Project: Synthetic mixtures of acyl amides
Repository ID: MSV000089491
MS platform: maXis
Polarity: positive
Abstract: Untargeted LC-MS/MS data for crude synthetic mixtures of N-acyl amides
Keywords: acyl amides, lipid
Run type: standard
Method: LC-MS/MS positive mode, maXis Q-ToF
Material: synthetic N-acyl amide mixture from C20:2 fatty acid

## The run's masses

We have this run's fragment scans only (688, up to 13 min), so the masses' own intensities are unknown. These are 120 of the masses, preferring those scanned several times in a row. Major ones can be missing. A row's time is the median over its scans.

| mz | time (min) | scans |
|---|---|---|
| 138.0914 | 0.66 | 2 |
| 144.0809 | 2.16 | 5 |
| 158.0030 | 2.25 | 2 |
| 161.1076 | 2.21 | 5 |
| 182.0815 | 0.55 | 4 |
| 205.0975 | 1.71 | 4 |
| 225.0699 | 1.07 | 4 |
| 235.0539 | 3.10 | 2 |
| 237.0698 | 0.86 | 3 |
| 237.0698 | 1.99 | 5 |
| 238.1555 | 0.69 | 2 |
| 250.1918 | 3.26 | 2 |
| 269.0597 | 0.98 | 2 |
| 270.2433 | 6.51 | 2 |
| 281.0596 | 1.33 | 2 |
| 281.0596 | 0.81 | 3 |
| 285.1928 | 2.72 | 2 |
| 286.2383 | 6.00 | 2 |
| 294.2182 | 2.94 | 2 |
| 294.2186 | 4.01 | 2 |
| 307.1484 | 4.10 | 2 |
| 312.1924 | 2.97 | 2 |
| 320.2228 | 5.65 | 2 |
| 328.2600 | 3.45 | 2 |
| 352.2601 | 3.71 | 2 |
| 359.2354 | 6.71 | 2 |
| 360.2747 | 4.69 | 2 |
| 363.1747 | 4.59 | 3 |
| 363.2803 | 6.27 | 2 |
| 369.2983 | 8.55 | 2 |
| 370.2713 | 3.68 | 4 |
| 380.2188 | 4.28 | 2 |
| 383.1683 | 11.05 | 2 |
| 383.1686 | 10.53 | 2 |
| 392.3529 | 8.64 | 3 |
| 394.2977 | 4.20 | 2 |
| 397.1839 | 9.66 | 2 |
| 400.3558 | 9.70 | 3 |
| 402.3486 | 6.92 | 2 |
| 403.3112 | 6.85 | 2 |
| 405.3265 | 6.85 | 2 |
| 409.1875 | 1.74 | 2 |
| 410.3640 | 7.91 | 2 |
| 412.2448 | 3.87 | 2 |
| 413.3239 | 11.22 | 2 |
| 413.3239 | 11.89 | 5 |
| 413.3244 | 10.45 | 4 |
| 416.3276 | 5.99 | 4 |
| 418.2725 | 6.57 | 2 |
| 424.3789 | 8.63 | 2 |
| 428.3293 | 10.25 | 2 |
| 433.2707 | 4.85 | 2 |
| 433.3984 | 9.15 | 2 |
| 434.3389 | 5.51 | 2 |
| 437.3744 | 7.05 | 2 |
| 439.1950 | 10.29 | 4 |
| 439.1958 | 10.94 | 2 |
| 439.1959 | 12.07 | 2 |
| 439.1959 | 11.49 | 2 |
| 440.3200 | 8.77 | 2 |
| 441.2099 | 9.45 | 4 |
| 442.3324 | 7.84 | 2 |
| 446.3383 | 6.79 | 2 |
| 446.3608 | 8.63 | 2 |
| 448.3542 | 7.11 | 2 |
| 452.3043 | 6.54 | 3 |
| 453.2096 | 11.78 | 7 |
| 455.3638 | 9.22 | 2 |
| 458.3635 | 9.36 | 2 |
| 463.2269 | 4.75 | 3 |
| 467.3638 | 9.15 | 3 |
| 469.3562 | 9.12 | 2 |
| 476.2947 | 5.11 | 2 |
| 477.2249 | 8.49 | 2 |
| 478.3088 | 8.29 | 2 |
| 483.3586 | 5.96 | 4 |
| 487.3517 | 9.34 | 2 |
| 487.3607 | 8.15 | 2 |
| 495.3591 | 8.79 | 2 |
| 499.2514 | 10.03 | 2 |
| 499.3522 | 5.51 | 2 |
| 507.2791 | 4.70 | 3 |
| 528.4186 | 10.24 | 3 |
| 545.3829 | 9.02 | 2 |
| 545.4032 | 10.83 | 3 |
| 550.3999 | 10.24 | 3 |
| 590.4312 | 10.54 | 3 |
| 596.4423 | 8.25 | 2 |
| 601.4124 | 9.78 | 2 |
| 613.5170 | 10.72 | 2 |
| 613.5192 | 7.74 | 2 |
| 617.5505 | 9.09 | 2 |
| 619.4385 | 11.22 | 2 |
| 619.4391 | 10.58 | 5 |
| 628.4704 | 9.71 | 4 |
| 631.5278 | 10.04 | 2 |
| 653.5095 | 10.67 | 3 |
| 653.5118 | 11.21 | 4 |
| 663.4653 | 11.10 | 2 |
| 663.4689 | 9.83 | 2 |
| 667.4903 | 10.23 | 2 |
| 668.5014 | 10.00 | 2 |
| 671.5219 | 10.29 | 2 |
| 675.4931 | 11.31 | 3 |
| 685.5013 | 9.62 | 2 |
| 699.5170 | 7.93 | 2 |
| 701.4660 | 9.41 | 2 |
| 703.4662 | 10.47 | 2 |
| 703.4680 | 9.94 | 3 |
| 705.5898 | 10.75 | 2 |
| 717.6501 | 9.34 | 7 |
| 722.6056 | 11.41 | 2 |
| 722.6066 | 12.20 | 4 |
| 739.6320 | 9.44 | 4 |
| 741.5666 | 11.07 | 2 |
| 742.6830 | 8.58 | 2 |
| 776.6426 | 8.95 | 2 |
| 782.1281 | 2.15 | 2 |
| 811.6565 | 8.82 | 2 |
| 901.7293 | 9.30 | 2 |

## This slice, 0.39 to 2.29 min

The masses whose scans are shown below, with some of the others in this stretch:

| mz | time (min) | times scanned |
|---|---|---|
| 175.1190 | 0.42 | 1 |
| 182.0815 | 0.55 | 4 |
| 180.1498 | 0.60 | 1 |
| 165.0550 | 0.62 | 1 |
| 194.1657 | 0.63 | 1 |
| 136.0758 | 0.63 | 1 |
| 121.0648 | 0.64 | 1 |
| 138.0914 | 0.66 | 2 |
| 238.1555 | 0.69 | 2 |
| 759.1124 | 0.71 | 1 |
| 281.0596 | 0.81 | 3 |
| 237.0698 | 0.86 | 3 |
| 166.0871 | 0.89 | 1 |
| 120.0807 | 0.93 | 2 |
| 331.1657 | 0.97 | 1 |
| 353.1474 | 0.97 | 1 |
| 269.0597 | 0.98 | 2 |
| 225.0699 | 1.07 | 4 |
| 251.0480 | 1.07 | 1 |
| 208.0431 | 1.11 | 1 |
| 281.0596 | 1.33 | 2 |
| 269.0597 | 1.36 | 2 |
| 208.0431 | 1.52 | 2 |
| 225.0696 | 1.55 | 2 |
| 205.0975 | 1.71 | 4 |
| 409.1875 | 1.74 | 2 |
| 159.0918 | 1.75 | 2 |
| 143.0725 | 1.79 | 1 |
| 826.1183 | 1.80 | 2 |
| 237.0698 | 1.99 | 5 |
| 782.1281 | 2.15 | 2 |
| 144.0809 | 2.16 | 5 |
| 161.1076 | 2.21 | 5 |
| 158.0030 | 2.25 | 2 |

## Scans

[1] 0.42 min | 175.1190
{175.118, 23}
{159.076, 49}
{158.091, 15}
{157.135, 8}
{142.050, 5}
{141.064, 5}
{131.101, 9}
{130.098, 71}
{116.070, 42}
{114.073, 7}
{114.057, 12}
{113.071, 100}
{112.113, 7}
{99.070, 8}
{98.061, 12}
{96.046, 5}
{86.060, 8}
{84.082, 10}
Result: [M+H]+ of C6H14N4O2, probably Arginine, NC(N)=NCCCC(N)C(=O)O. A better scan would help confirm this. (p = 0.84).
Ranked candidates for C6H14N4O2 [M+H]+: Arginine, NC(N)=NCCCC(N)C(=O)O, p=0.84; something else, p=0.16
Fragment ions: 175.118 C6H15N4O2+ (precursor); 130.098 C5H12N3O+; 116.070 C5H10NO2+; 113.071 C5H9N2O+; 86.060 C4H8NO+

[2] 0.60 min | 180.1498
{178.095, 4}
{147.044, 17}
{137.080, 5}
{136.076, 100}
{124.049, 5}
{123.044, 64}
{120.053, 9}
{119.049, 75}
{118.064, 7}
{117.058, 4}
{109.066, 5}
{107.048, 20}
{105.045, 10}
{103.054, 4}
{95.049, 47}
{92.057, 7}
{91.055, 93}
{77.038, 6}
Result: Small ions: 91.055 C7H7+, 77.038 C6H5+.

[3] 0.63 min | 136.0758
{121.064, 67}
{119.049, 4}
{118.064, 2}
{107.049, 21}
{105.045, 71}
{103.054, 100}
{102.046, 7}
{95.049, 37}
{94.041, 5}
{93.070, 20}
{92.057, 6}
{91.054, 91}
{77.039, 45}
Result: Composition C8H10NO+; not identified further. May be an in-source fragment.

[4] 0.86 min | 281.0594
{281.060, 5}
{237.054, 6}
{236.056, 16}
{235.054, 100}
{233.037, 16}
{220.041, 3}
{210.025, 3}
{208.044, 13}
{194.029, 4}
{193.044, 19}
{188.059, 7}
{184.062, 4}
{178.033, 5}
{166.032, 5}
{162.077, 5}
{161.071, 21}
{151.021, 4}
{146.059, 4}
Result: Ion C12H13N2O4S+, likely [M+H]+ of C12H12N2O4S; structure open. (p = 0.81).
Fragment ions: 281.060 C12H13N2O4S+ (precursor); 235.054 C11H11N2O2S+; 233.037 C11H9N2O2S+; 193.044 C9H9N2OS+; 178.033 C9H8NOS+; 166.032 C8H8NOS+; 161.071 C9H9N2O+

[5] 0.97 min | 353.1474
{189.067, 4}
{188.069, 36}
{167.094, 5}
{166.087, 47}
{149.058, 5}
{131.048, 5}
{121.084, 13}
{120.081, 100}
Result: [2M+Na]+ of C9H11NO2, probably Phenylalanine, NC(Cc1ccccc1)C(=O)O. This ion alone may not settle the call. (p = 0.74).
Fragment ions: 188.069 C9H11NNaO2+; 166.087 C9H12NO2+; 149.058 C7H10NaO2+; 131.048 C7H8NaO+; 120.081 C8H10N+ phenylalanine immonium

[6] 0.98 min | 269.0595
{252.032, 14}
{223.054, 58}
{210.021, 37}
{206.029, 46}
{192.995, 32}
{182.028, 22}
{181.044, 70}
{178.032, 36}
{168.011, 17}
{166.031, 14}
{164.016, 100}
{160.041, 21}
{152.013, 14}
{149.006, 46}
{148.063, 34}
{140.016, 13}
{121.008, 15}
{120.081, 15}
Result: Ion C11H13N2O4S+, likely [M+H]+ of C11H12N2O4S; structure open. (p = 0.98). Likely class: Benzothiazines.
Ranked candidates for C11H12N2O4S [M+H]+: NC(Cc1cc(O)c2c(c1)SCC(=O)N2)C(=O)O, p=0.47; NC(Cc1ccc(O)c2c1SCC(=O)N2)C(=O)O, p=0.21; something else, p=0.32
Fragment ions: 252.032 C11H10NO4S+; 223.054 C10H11N2O2S+; 210.021 C9H8NO3S+; 192.995 C9H5O3S+; 182.028 C8H8NO2S+; 181.044 C8H9N2OS+; 178.032 C9H8NOS+; 168.011 C7H6NO2S+; 164.016 C8H6NOS+; 149.006 C8H5OS+; 148.063 C8H8N2O+•; 140.016 C6H6NOS+; 120.081 C8H10N+

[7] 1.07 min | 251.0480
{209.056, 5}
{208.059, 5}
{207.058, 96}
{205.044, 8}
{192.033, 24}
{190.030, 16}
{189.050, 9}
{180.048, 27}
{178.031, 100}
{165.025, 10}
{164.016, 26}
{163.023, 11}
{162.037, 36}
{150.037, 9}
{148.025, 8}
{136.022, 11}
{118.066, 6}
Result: Mass differences fit CO2 to 207.058. Small ions: 118.066 C8H8N+.

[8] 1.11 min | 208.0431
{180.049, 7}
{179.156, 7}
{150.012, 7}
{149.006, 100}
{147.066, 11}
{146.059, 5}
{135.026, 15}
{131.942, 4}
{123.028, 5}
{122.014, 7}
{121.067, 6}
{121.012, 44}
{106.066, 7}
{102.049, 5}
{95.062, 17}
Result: Ion formula probably C10H10NO2S+. (p = 0.76).
Fragment ions: 149.006 C8H5OS+; 146.059 C9H8NO+; 135.026 C8H7S+; 121.012 C7H5S+; 106.066 C7H8N+

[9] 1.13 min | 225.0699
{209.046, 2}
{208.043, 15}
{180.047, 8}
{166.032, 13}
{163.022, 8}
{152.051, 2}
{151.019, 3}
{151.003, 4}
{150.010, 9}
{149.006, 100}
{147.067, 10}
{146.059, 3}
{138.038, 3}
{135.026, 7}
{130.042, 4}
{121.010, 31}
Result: Ion formula probably C10H13N2O2S+. This ion alone may not settle the call. (p = 0.69).
Fragment ions: 208.043 C10H10NO2S+; 180.047 C9H10NOS+; 166.032 C8H8NOS+; 163.022 C9H7OS+; 149.006 C8H5OS+; 135.026 C8H7S+; 121.010 C7H5S+

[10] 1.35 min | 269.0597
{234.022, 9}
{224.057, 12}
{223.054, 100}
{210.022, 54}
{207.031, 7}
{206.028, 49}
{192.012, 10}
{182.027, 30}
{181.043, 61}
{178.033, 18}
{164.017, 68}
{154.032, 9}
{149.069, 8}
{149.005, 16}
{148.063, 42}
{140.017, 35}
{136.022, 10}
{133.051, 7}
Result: Ion C11H13N2O4S+, likely [M+H]+ of C11H12N2O4S; structure open. (p = 0.99).
Ranked candidates for C11H12N2O4S [M+H]+: NC(Cc1cc(O)c2c(c1)SCC(=O)N2)C(=O)O, p=0.47; NC(Cc1ccc(O)c2c1SCC(=O)N2)C(=O)O, p=0.21; something else, p=0.32
Fragment ions: 234.022 C11H8NO3S+; 223.054 C10H11N2O2S+; 210.022 C9H8NO3S+; 192.012 C9H6NO2S+; 182.027 C8H8NO2S+; 181.043 C8H9N2OS+; 178.033 C9H8NOS+; 164.017 C8H6NOS+; 154.032 C7H8NOS+; 148.063 C8H8N2O+•; 140.017 C6H6NOS+; 136.022 C7H6NS+

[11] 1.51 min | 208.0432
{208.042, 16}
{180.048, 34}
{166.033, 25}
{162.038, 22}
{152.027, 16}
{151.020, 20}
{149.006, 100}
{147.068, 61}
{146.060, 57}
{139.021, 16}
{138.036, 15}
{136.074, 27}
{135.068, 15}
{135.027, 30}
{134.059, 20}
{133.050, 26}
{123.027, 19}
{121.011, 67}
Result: Composition C10H10NO2S+; not identified further. (p = 0.92).
Fragment ions: 208.042 C10H10NO2S+ (precursor); 180.048 C9H10NOS+; 166.033 C8H8NOS+; 162.038 C9H8NS+; 151.020 C8H7OS+; 149.006 C8H5OS+; 147.068 C9H9NO+•; 146.060 C9H8NO+; 139.021 C7H7OS+; 135.068 C8H9NO+•; 135.027 C8H7S+; 123.027 C7H7S+; 121.011 C7H5S+

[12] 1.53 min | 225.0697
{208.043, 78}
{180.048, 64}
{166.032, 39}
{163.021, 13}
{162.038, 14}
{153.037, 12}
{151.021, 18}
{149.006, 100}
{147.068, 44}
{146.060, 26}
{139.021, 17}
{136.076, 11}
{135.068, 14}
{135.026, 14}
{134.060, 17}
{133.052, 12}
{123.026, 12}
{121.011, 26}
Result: Ion C10H13N2O2S+, likely [M+H]+ of C10H12N2O2S; structure open. (p = 0.93).
Ranked candidates for C10H12N2O2S [M+H]+: NCCc1cc(O)c2c(c1)SCC(=O)N2 (in silico), p=0.06; NCCc1cc(O)c2c(c1)SC(=O)CN2 (in silico), p=0.04; NCCc1ccc(O)c2c1SC(C=O)N2, p=0.03; NCCc1ccc(O)c2c1SCC(=O)N2 (in silico), p=0.03; something else, p=0.84
Fragment ions: 208.043 C10H10NO2S+; 180.048 C9H10NOS+; 166.032 C8H8NOS+; 163.021 C9H7OS+; 162.038 C9H8NS+; 153.037 C8H9OS+; 151.021 C8H7OS+; 149.006 C8H5OS+; 147.068 C9H9NO+•; 146.060 C9H8NO+; 139.021 C7H7OS+; 136.076 C8H10NO+; 135.068 C8H9NO+•; 135.026 C8H7S+; 134.060 C8H8NO+; 133.052 C8H7NO+•; 123.026 C7H7S+; 121.011 C7H5S+

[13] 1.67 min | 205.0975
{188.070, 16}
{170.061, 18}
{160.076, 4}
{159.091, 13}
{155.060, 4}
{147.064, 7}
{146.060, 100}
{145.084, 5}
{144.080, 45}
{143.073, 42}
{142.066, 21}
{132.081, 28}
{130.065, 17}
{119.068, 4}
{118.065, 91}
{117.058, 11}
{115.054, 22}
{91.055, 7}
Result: Neutral formula C11H12N2O2 ([M+H]+); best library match Tryptophan, SMILES NC(Cc1c[nH]c2ccccc12)C(=O)O.
Fragment ions: 188.070 C11H10NO2+; 170.061 C11H8NO+; 159.091 C10H11N2+ tryptophan immonium; 146.060 C9H8NO+; 143.073 C10H9N+•; 142.066 C10H8N+; 132.081 C9H10N+; 130.065 C9H8N+ indolylmethyl (quinolinium); 118.065 C8H8N+; 117.058 C8H7N+•; 115.054 C9H7+; 91.055 C7H7+

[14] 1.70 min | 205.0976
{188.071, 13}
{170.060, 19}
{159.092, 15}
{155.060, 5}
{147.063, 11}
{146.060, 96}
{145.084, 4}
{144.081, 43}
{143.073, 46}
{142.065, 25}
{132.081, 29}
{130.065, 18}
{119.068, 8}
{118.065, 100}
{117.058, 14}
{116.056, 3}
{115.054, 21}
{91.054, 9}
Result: Neutral formula C11H12N2O2 ([M+H]+); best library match Tryptophan, SMILES NC(Cc1c[nH]c2ccccc12)C(=O)O.
Fragment ions: 188.071 C11H10NO2+; 170.060 C11H8NO+; 159.092 C10H11N2+ tryptophan immonium; 146.060 C9H8NO+; 143.073 C10H9N+•; 142.065 C10H8N+; 132.081 C9H10N+; 130.065 C9H8N+ indolylmethyl (quinolinium); 118.065 C8H8N+; 115.054 C9H7+; 91.054 C7H7+

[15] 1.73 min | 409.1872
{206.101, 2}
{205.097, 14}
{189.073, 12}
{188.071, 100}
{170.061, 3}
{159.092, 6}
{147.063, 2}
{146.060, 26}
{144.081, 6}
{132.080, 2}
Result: Comes out with scan 13, and together they fit one molecule, C11H12N2O2, as [M+H]+ there and [2M+H]+ here. That would make the ion C22H25N4O4+.
Fragment ions: 205.097 C11H13N2O2+; 188.071 C11H10NO2+; 159.092 C10H11N2+; 146.060 C9H8NO+

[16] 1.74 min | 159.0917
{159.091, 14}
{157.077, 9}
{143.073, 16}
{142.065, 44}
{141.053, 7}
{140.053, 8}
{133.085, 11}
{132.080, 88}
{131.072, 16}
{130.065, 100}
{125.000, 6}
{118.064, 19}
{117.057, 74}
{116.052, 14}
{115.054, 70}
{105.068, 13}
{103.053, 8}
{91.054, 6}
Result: Ion C10H11N2+, likely [M+H]+ of C10H10N2; structure open. (p = 0.94).
Ranked candidates for C10H10N2 [M+H]+: 1,2,3,4-tetrahydropyrrolo[2,3-b]indole, c1ccc2c3c([nH]c2c1)NCC3, p=0.39; 3-(aziridin-2-yl)-1H-indole, c1ccc2c(C3CN3)c[nH]c2c1, p=0.10; 2-(1H-indol-3-yl)ethanimine, N=CCc1c[nH]c2ccccc12, p=0.06; something else, p=0.45
Fragment ions: 159.091 C10H11N2+ (precursor); 143.073 C10H9N+•; 142.065 C10H8N+; 132.080 C9H10N+; 130.065 C9H8N+; 118.064 C8H8N+; 117.057 C8H7N+•; 115.054 C9H7+; 91.054 C7H7+

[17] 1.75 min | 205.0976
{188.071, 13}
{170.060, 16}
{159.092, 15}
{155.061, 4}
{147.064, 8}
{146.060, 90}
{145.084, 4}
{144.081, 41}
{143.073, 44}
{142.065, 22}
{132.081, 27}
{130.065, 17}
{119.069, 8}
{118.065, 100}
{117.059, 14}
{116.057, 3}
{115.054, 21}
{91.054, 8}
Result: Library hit: Tryptophan; C11H12N2O2; [M+H]+; NC(Cc1c[nH]c2ccccc12)C(=O)O.
Fragment ions: 188.071 C11H10NO2+; 170.060 C11H8NO+; 159.092 C10H11N2+ tryptophan immonium; 146.060 C9H8NO+; 143.073 C10H9N+•; 142.065 C10H8N+; 132.081 C9H10N+; 130.065 C9H8N+ indolylmethyl (quinolinium); 118.065 C8H8N+; 115.054 C9H7+; 91.054 C7H7+

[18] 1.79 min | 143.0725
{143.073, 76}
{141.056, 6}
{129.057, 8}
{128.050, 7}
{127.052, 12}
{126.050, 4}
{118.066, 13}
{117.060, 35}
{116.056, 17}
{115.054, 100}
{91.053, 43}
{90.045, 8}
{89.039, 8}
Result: Small ions: 115.054 C9H7+, 89.039 C7H5+.

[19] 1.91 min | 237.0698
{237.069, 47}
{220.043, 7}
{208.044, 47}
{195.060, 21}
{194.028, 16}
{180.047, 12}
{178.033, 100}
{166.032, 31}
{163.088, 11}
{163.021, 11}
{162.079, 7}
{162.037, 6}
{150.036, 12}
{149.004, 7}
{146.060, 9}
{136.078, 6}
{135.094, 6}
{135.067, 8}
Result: Ion C11H13N2O2S+, likely [M+H]+ of C11H12N2O2S; structure open. (p = 0.93).
Fragment ions: 237.069 C11H13N2O2S+ (precursor); 220.043 C11H10NO2S+; 195.060 C9H11N2OS+; 194.028 C9H8NO2S+; 178.033 C9H8NOS+; 166.032 C8H8NOS+; 163.021 C9H7OS+; 162.037 C9H8NS+; 150.036 C8H8NS+; 146.060 C9H8NO+

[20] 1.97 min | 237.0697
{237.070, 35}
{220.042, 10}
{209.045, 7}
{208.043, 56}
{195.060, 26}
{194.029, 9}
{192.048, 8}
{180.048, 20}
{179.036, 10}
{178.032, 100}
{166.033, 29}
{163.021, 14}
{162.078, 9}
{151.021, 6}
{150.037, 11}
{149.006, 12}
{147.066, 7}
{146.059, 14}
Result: Ion C11H13N2O2S+, likely [M+H]+ of C11H12N2O2S; structure open. (p = 0.93).
Fragment ions: 237.070 C11H13N2O2S+ (precursor); 220.042 C11H10NO2S+; 208.043 C10H10NO2S+; 195.060 C9H11N2OS+; 192.048 C10H10NOS+; 180.048 C9H10NOS+; 178.032 C9H8NOS+; 166.033 C8H8NOS+; 163.021 C9H7OS+; 151.021 C8H7OS+; 150.037 C8H8NS+; 149.006 C8H5OS+; 146.059 C9H8NO+

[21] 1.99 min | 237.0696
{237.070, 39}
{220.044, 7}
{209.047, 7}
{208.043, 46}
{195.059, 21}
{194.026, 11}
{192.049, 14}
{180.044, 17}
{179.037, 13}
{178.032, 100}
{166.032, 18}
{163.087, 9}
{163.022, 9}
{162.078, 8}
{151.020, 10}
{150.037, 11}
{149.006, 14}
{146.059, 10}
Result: Ion C11H13N2O2S+, likely [M+H]+ of C11H12N2O2S; structure open. (p = 0.94).
Fragment ions: 237.070 C11H13N2O2S+ (precursor); 208.043 C10H10NO2S+; 195.059 C9H11N2OS+; 194.026 C9H8NO2S+; 192.049 C10H10NOS+; 178.032 C9H8NOS+; 166.032 C8H8NOS+; 163.087 C9H11N2O+; 163.022 C9H7OS+; 151.020 C8H7OS+; 150.037 C8H8NS+; 149.006 C8H5OS+; 146.059 C9H8NO+

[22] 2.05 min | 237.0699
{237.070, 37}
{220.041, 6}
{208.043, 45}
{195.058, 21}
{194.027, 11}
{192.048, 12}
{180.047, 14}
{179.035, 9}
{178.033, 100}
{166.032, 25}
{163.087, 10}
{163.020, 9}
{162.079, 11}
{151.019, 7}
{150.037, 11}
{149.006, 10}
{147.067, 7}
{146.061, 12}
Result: Ion C11H13N2O2S+, likely [M+H]+ of C11H12N2O2S; structure open. (p = 0.94).
Fragment ions: 237.070 C11H13N2O2S+ (precursor); 208.043 C10H10NO2S+; 195.058 C9H11N2OS+; 194.027 C9H8NO2S+; 192.048 C10H10NOS+; 178.033 C9H8NOS+; 166.032 C8H8NOS+; 163.087 C9H11N2O+; 162.079 C9H10N2O+•; 150.037 C8H8NS+; 149.006 C8H5OS+; 146.061 C9H8NO+

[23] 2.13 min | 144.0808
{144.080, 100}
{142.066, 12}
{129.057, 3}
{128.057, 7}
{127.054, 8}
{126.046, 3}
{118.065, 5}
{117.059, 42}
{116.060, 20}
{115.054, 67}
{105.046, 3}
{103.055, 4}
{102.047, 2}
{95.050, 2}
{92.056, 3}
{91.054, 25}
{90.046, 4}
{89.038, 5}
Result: Composition C10H10N+; not identified further. (p = 1.00).
Fragment ions: 127.054 C10H7+; 115.054 C9H7+; 103.055 C8H7+; 91.054 C7H7+; 89.038 C7H5+

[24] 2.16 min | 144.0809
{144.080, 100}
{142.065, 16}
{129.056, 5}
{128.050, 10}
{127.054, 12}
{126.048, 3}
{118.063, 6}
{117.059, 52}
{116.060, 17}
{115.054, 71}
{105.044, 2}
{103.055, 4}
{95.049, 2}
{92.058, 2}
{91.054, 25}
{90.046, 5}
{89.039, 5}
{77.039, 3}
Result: Composition C10H10N+; not identified further. (p = 1.00).
Fragment ions: 128.050 C9H6N+; 127.054 C10H7+; 115.054 C9H7+; 103.055 C8H7+; 91.054 C7H7+; 89.039 C7H5+; 77.039 C6H5+

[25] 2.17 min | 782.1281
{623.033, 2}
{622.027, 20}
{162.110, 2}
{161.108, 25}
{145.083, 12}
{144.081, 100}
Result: Small ions: 161.108 C10H13N2+.

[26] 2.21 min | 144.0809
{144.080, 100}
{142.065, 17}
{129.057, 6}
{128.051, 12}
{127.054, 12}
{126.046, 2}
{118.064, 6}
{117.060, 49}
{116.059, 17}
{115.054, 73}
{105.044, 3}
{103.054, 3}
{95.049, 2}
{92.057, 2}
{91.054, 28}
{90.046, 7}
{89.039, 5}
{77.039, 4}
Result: Composition C10H10N+; not identified further. (p = 1.00). Likely class: Indoles and derivatives.
Fragment ions: 127.054 C10H7+; 115.054 C9H7+; 103.054 C8H7+; 91.054 C7H7+; 89.039 C7H5+; 77.039 C6H5+

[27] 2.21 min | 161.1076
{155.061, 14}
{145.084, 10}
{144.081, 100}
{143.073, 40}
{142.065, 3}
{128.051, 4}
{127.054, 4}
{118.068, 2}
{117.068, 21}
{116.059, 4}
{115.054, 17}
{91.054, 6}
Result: [M+H]+ of C10H12N2, probably Tryptamine, NCCc1c[nH]c2ccccc12. (p = 0.83).
Ranked candidates for C10H12N2 [M+H]+: Tryptamine, NCCc1c[nH]c2ccccc12, p=0.83; something else, p=0.17
Fragment ions: 143.073 C10H9N+•; 115.054 C9H7+; 91.054 C7H7+

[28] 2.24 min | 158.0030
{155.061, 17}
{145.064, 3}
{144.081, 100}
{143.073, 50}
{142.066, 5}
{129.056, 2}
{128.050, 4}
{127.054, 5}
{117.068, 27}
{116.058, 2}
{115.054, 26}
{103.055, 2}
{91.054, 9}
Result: Unknown.

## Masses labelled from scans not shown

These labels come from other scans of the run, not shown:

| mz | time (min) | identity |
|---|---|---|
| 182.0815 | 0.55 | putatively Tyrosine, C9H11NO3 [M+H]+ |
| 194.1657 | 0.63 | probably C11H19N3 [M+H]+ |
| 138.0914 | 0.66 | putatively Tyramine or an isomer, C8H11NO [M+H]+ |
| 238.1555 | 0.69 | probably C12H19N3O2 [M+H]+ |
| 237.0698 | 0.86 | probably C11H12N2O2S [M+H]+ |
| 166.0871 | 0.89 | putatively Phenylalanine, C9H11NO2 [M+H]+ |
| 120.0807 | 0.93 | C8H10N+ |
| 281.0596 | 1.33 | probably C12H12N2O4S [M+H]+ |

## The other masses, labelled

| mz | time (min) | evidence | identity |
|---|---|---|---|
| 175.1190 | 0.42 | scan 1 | likely Arginine, C6H14N4O2 [M+H]+ |
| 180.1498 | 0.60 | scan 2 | unassigned |
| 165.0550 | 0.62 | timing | probably [M+H-NH3]+ of the molecule that gives 182.0815 (putatively Tyrosine) |
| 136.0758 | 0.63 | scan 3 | probably C8H10NO+ |
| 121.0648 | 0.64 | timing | probably [M+H-NH3]+ of the molecule that gives 138.0914 (putatively Tyramine or an isomer) |
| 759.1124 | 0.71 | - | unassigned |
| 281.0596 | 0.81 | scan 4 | probably C12H12N2O4S [M+H]+ |
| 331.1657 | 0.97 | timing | probably [2M+H]+ of the molecule that gives 166.0871 (putatively Phenylalanine) |
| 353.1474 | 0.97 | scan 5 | likely Phenylalanine, C9H11NO2 [2M+Na]+ |
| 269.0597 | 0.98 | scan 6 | probably C11H12N2O4S [M+H]+ |
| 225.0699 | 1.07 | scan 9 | tentatively C10H13N2O2S+ |
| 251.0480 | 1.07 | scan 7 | unassigned |
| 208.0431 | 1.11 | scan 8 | tentatively C10H10NO2S+ |
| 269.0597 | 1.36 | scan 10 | probably C11H12N2O4S [M+H]+ |
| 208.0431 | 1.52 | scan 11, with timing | probably [M+H-NH3]+ of the molecule that gives 225.0696 (C10H12N2O2S) |
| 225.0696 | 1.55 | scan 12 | probably C10H12N2O2S [M+H]+ |
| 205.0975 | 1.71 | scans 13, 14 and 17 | putatively Tryptophan, C11H12N2O2 [M+H]+ |
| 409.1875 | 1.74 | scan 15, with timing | probably [2M+H]+ of the molecule that gives 205.0975 (putatively Tryptophan) |
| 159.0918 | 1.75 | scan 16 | probably C10H10N2 [M+H]+ |
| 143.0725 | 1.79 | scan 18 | unassigned |
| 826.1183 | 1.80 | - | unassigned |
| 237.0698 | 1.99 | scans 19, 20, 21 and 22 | probably C11H12N2O2S [M+H]+ |
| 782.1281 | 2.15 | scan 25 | unassigned |
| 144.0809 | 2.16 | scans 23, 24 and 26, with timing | probably [M+H-NH3]+ of the molecule that gives 161.1076 (likely Tryptamine) |
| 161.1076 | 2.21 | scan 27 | likely Tryptamine, C10H12N2 [M+H]+ |
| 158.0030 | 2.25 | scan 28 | unassigned |

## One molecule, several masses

- At 0.55 min, 2 masses probably come from one molecule, putatively Tyrosine (C9H11NO3): 182.0815 [M+H]+ and 165.0550 [M+H-NH3]+.
- At 0.66 min, 2 masses probably come from one molecule, putatively Tyramine or an isomer (C8H11NO): 138.0914 [M+H]+ and 121.0648 [M+H-NH3]+.
- At 0.89 min, 2 masses probably come from one molecule, putatively Phenylalanine (C9H11NO2): 166.0871 [M+H]+ and 331.1657 [2M+H]+.
- At 1.55 min, 2 masses probably come from one molecule, C10H12N2O2S: 225.0696 [M+H]+ and 208.0431 [M+H-NH3]+.
- At 1.71 min, 2 masses probably come from one molecule, putatively Tryptophan (C11H12N2O2): 205.0975 [M+H]+ and 409.1875 [2M+H]+.
- At 2.21 min, 2 masses probably come from one molecule, likely Tryptamine (C10H12N2): 161.1076 [M+H]+ and 144.0809 [M+H-NH3]+.